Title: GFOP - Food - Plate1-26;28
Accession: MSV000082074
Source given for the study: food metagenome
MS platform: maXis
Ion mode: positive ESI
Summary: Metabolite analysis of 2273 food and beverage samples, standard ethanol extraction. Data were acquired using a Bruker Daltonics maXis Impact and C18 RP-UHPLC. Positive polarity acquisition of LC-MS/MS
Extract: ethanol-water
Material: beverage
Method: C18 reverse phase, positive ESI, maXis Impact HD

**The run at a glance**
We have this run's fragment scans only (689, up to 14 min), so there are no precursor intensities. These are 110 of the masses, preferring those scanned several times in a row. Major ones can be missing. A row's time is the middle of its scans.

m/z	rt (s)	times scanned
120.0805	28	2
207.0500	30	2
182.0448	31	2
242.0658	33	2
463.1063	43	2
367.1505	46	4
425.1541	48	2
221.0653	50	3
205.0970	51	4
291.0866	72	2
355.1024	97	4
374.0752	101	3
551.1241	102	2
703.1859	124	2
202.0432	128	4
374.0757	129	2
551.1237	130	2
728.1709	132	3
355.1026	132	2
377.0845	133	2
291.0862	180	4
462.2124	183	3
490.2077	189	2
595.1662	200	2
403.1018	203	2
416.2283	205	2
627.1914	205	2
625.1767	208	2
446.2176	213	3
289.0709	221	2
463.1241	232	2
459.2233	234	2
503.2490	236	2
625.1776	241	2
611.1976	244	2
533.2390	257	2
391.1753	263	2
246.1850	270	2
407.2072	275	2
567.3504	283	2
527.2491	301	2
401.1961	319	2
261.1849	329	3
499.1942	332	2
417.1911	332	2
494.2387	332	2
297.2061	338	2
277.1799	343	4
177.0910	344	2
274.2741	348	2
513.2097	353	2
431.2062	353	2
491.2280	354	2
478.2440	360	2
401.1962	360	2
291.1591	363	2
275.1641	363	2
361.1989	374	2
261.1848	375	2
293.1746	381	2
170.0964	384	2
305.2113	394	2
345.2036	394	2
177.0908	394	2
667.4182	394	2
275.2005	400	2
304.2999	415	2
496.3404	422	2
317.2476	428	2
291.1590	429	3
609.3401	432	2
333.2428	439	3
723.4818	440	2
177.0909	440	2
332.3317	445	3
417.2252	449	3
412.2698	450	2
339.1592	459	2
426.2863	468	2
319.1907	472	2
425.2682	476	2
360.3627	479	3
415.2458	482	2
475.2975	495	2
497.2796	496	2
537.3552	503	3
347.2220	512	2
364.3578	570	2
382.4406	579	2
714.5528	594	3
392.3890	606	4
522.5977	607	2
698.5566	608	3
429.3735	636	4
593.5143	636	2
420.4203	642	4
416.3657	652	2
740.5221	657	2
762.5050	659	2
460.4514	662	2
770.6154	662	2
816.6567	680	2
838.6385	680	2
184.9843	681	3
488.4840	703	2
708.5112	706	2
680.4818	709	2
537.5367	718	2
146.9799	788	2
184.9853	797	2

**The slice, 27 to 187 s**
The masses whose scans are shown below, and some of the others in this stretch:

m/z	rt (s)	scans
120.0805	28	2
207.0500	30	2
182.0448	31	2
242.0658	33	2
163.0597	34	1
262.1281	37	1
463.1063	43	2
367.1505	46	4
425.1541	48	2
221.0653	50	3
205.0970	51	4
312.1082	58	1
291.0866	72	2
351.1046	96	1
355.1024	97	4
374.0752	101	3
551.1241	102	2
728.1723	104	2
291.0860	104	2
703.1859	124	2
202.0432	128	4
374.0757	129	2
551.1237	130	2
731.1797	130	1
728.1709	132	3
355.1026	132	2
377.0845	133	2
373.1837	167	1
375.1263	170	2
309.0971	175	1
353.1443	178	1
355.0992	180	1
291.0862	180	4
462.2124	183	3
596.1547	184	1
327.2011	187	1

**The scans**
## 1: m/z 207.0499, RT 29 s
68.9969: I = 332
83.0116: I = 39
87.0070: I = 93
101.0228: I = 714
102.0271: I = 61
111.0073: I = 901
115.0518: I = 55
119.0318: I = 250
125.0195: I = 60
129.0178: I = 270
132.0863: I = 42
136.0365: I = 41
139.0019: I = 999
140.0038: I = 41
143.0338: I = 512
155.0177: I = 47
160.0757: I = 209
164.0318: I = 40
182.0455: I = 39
Likely formula C7H10O7 ([M+H]+, ion C7H11O7+). (p = 0.99). Class: Carboxylic acids and derivatives.
Possible structures for C7H10O7 [M+H]+ (probability): 2-hydroxy-2-(2-methoxy-2-oxoethyl)butanedioic acid, COC(=O)CC(O)(CC(=O)O)C(=O)O: 0.37; 3-Hydroxy-3-(methoxycarbonyl)pentanedioic acid, COC(=O)C(O)(CC(=O)O)CC(=O)O: 0.06; none of these: 0.57
Peak formulas, by exact mass: 68.9969: C3HO2+; 87.0070: C3H3O3+; 101.0228: C4H5O3+; 111.0073: C5H3O3+; 129.0178: C5H5O4+; 143.0338: C6H7O4+

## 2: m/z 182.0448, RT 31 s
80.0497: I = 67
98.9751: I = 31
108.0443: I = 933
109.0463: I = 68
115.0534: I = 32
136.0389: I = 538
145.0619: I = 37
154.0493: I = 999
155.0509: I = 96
The ion is C8H8NO4+. (p = 0.97).
Peak formulas, by exact mass: 80.0497: C5H6N+; 108.0443: C6H6NO+; 136.0389: C7H6NO2+; 154.0493: C7H8NO3+

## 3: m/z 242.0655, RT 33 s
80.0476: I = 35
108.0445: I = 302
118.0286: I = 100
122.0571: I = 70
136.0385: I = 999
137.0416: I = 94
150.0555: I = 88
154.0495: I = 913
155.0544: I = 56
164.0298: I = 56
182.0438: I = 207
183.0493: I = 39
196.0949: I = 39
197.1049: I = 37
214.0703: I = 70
Likely formula C10H11NO6 ([M+H]+, ion C10H12NO6+). (p = 0.89).
Peak formulas, by exact mass: 108.0445: C6H6NO+; 118.0286: C7H4NO+; 136.0385: C7H6NO2+; 150.0555: C8H8NO2+; 154.0495: C7H8NO3+; 182.0438: C8H8NO4+; 214.0703: C9H12NO5+

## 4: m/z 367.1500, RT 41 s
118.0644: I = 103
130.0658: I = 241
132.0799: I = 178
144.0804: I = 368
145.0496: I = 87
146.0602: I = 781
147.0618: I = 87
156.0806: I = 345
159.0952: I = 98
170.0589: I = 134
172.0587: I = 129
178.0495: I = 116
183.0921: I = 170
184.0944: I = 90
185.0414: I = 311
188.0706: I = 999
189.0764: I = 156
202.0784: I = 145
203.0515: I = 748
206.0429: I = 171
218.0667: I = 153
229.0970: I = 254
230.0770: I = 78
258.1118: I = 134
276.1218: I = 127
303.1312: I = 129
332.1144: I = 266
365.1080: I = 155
Likely formula C17H22N2O7 ([M+H]+, ion C17H23N2O7+). (p = 0.93).
Possible structures for C17H22N2O7 [M+H]+ (probability): 1-beta-D-Glucopyranosyl-L-tryptophan, NC(Cc1cn(C2OC(CO)C(O)C(O)C2O)c2ccccc12)C(=O)O: 0.18; O=CC(NC(Cc1c[nH]c2ccccc12)C(=O)O)C(O)C(O)C(O)CO (in silico): 0.04; none of these: 0.78
Peak formulas, by exact mass: 118.0644: C8H8N+; 132.0799: C9H10N+; 144.0804: C10H10N+; 145.0496: C6H9O4+; 146.0602: C9H8NO+; 156.0806: C11H10N+; 170.0589: C11H8NO+; 178.0495: C9H8NO3+; 183.0921: C12H11N2+; 188.0706: C11H10NO2+; 229.0970: C13H13N2O2+; 258.1118: C15H16NO3+; 276.1218: C15H18NO4+; 303.1312: C13H21NO7+•

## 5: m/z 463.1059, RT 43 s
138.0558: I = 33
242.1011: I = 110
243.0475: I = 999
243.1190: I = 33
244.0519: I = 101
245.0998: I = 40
Likely formula C8H12O7 ([2M+Na]+, ion C16H24NaO14+). Another ion of the same compound would help confirm this. (p = 0.93).
Peak formulas, by exact mass: 243.0475: C8H12NaO7+

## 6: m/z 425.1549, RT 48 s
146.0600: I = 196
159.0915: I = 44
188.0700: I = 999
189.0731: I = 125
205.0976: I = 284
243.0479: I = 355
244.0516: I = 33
Likely formula C19H24N2O9 ([M+H]+, ion C19H25N2O9+). A better scan would help confirm this. (p = 0.74).
Peak formulas, by exact mass: 146.0600: C9H8NO+; 159.0915: C10H11N2+; 188.0700: C11H10NO2+; 205.0976: C11H13N2O2+

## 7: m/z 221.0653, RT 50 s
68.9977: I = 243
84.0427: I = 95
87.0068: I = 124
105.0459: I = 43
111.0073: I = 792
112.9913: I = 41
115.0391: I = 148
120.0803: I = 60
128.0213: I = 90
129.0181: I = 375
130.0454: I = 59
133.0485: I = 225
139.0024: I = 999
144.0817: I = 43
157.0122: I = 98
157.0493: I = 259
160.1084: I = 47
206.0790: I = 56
Likely formula C8H12O7 ([M+H]+, ion C8H13O7+). (p = 0.99). Class: Carboxylic acids and derivatives.
Possible structures for C8H12O7 [M+H]+ (probability): 2-(2-ethoxy-2-oxoethyl)-2-hydroxybutanedioic acid, CCOC(=O)CC(O)(CC(=O)O)C(=O)O: 0.40; Citronensauredimethylester, COC(=O)CC(O)(CC(=O)OC)C(=O)O: 0.04; 3-ethoxycarbonyl-3-hydroxypentanedioic acid, CCOC(=O)C(O)(CC(=O)O)CC(=O)O: 0.03; none of these: 0.53
Peak formulas, by exact mass: 68.9977: C3HO2+; 87.0068: C3H3O3+; 111.0073: C5H3O3+; 115.0391: C5H7O3+; 129.0181: C5H5O4+; 133.0485: C5H9O4+; 157.0122: C6H5O5+; 157.0493: C7H9O4+

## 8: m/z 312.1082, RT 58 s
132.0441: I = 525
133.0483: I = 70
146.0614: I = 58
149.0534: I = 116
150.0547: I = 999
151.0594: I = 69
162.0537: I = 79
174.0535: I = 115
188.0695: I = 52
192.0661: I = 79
Likely formula C14H17NO7 ([M+H]+, ion C14H18NO7+). (p = 0.89).
Possible structures for C14H17NO7 [M+H]+ (probability): OCC1OC(OC2C(O)=Nc3ccccc32)C(O)C(O)C1O: 0.11; none of these: 0.89
Peak formulas, by exact mass: 132.0441: C8H6NO+; 150.0547: C8H8NO2+; 162.0537: C9H8NO2+; 188.0695: C11H10NO2+

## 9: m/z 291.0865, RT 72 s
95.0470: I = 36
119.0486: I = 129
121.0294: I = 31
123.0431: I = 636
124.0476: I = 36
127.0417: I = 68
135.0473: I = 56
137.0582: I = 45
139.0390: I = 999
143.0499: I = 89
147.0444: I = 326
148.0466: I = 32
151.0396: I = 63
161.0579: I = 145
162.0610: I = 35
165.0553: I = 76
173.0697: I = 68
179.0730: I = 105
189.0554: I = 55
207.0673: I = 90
Best ion formula, uncertain: C15H15O6+. This spectrum alone may not be enough to confirm it. (p = 0.66).
Peak formulas, by exact mass: 119.0486: C8H7O+; 123.0431: C7H7O2+; 139.0390: C7H7O3+; 147.0444: C9H7O2+

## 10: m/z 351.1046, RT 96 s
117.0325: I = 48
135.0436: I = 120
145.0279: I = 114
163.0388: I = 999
Likely formula C15H20O8 ([M+Na]+, ion C15H20NaO8+). Another ion of the same compound would help confirm this. (p = 0.77).
Peak formulas, by exact mass: 117.0325: C8H5O+; 135.0436: C8H7O2+; 145.0279: C9H5O2+; 163.0388: C9H7O3+

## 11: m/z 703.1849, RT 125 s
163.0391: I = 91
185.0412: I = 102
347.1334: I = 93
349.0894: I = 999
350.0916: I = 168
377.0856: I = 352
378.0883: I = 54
Likely formula C31H36O17 ([M+Na]+, ion C31H36NaO17+). (p = 0.94).
Peak formulas, by exact mass: 163.0391: C9H7O3+; 185.0412: C6H10NaO5+; 347.1334: C15H23O9+; 377.0856: C18H17O9+

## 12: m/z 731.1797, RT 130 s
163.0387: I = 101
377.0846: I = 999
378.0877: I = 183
The ion is C32H36NaO18+. (p = 1.00). Class: Organooxygen compounds.
Peak formulas, by exact mass: 163.0387: C9H7O3+

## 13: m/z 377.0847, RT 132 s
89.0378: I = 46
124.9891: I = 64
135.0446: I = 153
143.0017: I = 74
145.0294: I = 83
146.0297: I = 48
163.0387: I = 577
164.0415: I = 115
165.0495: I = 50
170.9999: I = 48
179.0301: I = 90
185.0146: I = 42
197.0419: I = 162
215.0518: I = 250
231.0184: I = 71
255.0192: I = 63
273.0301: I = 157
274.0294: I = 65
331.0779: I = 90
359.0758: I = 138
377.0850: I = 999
[M+Na]+ of C16H18O9: Chlorogenic Acid, O=C(C=Cc1ccc(O)c(O)c1)OC1CC(O)(C(=O)O)CC(O)C1O, or an isomer much like it. (p = 0.97).
Possible structures for C16H18O9 [M+Na]+ (probability): Chlorogenic Acid, O=C(C=Cc1ccc(O)c(O)c1)OC1CC(O)(C(=O)O)CC(O)C1O: 0.48; Cryptochlorogenic acid, O=C(C=Cc1ccc(O)c(O)c1)OC1C(O)CC(O)(C(=O)O)CC1O: 0.13; 1-Caffeoylquinic acid, O=C(C=Cc1ccc(O)c(O)c1)OC1(C(=O)O)CC(O)C(O)C(O)C1: 0.05; none of these: 0.34
Peak formulas, by exact mass: 89.0378: C7H5+; 135.0446: C8H7O2+; 163.0387: C9H7O3+; 179.0301: C7H8NaO4+; 197.0419: C7H10NaO5+; 215.0518: C7H12NaO6+; 331.0779: C15H16NaO7+; 377.0850: C16H18NaO9+ (precursor)

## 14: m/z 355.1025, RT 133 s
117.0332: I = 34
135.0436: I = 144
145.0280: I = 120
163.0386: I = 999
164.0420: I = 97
Elutes with scan 13, and together they fit one molecule, C16H18O9, as [M+Na]+ there and [M+H]+ here. Chlorogenic Acid, C16H18O9, [M+H]+, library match (level 2). SMILES O=C(C=Cc1ccc(O)c(O)c1)OC1CC(O)(C(=O)O)CC(O)C1O The isomer Cryptochlorogenic acid (O=C(C=Cc1ccc(O)c(O)c1)OC1C(O)CC(O)(C(=O)O)CC1O) fits about as well.
Peak formulas, by exact mass: 117.0332: C8H5O+; 135.0436: C8H7O2+; 145.0280: C9H5O2+; 163.0386: C9H7O3+

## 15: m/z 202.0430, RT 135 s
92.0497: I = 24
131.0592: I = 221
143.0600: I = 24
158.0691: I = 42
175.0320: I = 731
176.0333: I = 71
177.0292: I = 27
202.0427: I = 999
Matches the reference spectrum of Thiabendazole. Formula C10H7N3S, ion [M+H]+, structure c1ccc2[nH]c(-c3cscn3)nc2c1.
Peak formulas, by exact mass: 92.0497: C6H6N+; 131.0592: C8H7N2+; 143.0600: C9H7N2+; 175.0320: C9H7N2S+; 202.0427: C10H8N3S+ (precursor)

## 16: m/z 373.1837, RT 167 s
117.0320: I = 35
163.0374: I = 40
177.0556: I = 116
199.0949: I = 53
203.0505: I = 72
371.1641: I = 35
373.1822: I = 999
The ion is C16H30NaO8+. A better scan would help confirm this.

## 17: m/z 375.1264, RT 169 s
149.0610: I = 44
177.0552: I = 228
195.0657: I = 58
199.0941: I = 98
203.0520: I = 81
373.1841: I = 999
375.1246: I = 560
Best ion formula, uncertain: C14H24NaO10+. A better scan would help confirm this.

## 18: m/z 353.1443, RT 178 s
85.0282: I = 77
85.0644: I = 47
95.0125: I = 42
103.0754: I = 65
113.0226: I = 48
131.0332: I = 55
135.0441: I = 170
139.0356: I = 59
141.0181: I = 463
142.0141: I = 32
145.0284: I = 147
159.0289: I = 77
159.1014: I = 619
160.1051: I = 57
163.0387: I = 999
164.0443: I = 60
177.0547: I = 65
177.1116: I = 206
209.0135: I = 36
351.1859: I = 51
Likely formula C14H24O10 ([M+H]+, ion C14H25O10+). (p = 0.98).
Peak formulas, by exact mass: 85.0282: C4H5O2+; 85.0644: C5H9O+; 95.0125: C5H3O2+; 103.0754: C5H11O2+; 113.0226: C5H5O3+; 131.0332: C5H7O4+; 135.0441: C8H7O2+; 141.0181: C6H5O4+; 145.0284: C9H5O2+; 159.0289: C6H7O5+; 159.1014: C8H15O3+; 163.0387: C9H7O3+; 177.0547: C10H9O3+; 177.1116: C8H17O4+

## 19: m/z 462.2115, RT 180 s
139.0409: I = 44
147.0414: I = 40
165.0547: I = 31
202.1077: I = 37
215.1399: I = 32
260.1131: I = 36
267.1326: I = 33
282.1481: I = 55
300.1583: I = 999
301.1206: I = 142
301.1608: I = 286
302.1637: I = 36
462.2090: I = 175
Best ion formula, uncertain: C24H32NO8+. (p = 0.71).
Possible structures for C24H31NO8 [M+H]+ (probability): grycoerysodine, COc1cc2c(cc1OC1OC(CO)C(O)C(O)C1O)CCN1CC=C3C=CC(OC)CC321: 0.21; none of these: 0.79
Peak formulas, by exact mass: 282.1481: C18H20NO2+; 300.1583: C18H22NO3+; 301.1206: C21H17O2+; 462.2090: C24H32NO8+ (precursor)

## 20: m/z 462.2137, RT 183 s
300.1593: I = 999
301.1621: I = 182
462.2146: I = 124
Likely formula C24H31NO8 ([M+H]+, ion C24H32NO8+). (p = 0.71).
Possible structures for C24H31NO8 [M+H]+ (probability): grycoerysodine, COc1cc2c(cc1OC1OC(CO)C(O)C(O)C1O)CCN1CC=C3C=CC(OC)CC321: 0.21; none of these: 0.79
Peak formulas, by exact mass: 300.1593: C18H22NO3+; 462.2146: C24H32NO8+ (precursor)

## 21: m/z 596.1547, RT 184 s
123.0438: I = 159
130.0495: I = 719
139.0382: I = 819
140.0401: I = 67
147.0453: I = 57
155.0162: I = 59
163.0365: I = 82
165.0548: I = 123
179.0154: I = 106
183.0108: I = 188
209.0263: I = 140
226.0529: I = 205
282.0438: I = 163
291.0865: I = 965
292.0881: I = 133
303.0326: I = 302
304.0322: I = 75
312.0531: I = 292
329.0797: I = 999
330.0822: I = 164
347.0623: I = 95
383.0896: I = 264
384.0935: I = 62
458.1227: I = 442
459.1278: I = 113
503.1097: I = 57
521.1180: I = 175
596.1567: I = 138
Best ion formula, uncertain: C25H30N3O12S+. (p = 0.67).
Peak formulas, by exact mass: 123.0438: C7H7O2+; 130.0495: C5H8NO3+; 139.0382: C7H7O3+; 155.0162: C7H7O2S+; 165.0548: C9H9O3+; 179.0154: C9H7O2S+; 183.0108: C8H7O3S+; 209.0263: C10H9O3S+; 226.0529: C10H12NO3S+; 282.0438: C8H12NO10+; 291.0865: C15H15O6+; 304.0322: C7H14NO10S+; 312.0531: C13H14NO6S+; 329.0797: C13H17N2O6S+; 458.1227: C18H24N3O9S+; 503.1097: C23H23N2O9S+; 596.1567: C25H30N3O12S+ (precursor)

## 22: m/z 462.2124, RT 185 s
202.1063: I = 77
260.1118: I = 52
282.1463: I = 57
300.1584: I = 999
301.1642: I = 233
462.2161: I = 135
Likely formula C24H31NO8 ([M+H]+, ion C24H32NO8+). (p = 0.71).
Possible structures for C24H31NO8 [M+H]+ (probability): grycoerysodine, COc1cc2c(cc1OC1OC(CO)C(O)C(O)C1O)CCN1CC=C3C=CC(OC)CC321: 0.21; none of these: 0.79
Peak formulas, by exact mass: 202.1063: C9H16NO4+; 260.1118: C11H18NO6+; 300.1584: C18H22NO3+

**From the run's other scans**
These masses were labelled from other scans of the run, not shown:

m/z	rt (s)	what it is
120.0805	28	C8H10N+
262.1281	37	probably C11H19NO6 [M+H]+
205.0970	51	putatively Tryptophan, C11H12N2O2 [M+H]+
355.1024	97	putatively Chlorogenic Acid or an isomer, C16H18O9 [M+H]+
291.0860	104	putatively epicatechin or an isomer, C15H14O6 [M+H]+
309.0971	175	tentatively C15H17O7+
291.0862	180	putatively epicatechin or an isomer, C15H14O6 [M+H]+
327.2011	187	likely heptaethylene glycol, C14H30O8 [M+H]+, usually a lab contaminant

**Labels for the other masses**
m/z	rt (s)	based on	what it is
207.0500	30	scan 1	probably C7H10O7 [M+H]+
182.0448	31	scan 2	C8H8NO4+
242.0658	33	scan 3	probably C10H11NO6 [M+H]+
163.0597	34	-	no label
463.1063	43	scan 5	probably C8H12O7 [2M+Na]+
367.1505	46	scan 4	probably C17H22N2O7 [M+H]+
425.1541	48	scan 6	probably C19H24N2O9 [M+H]+
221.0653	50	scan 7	probably C8H12O7 [M+H]+
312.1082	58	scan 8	probably C14H17NO7 [M+H]+
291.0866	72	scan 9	tentatively C15H15O6+
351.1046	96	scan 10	probably C15H20O8 [M+Na]+
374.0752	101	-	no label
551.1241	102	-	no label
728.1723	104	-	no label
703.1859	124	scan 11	probably C31H36O17 [M+Na]+
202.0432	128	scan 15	putatively Thiabendazole, C10H7N3S [M+H]+
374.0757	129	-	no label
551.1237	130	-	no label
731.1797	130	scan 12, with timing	probably [2M+Na]+ of the molecule that gives 355.1026 (putatively Chlorogenic Acid or an isomer)
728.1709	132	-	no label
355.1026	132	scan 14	putatively Chlorogenic Acid or an isomer, C16H18O9 [M+H]+
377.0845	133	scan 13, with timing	probably [M+Na]+ of the molecule that gives 355.1026 (putatively Chlorogenic Acid or an isomer)
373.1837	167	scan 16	probably C16H30NaO8+
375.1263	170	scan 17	tentatively C14H24NaO10+
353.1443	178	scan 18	probably C14H24O10 [M+H]+
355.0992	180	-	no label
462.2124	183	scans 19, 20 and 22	probably C24H31NO8 [M+H]+
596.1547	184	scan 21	tentatively C25H30N3O12S+

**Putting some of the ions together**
- At 132 s, 3 masses probably come from one molecule, putatively Chlorogenic Acid or an isomer (C16H18O9): 355.1026 [M+H]+, 377.0845 [M+Na]+ and 731.1797 [2M+Na]+.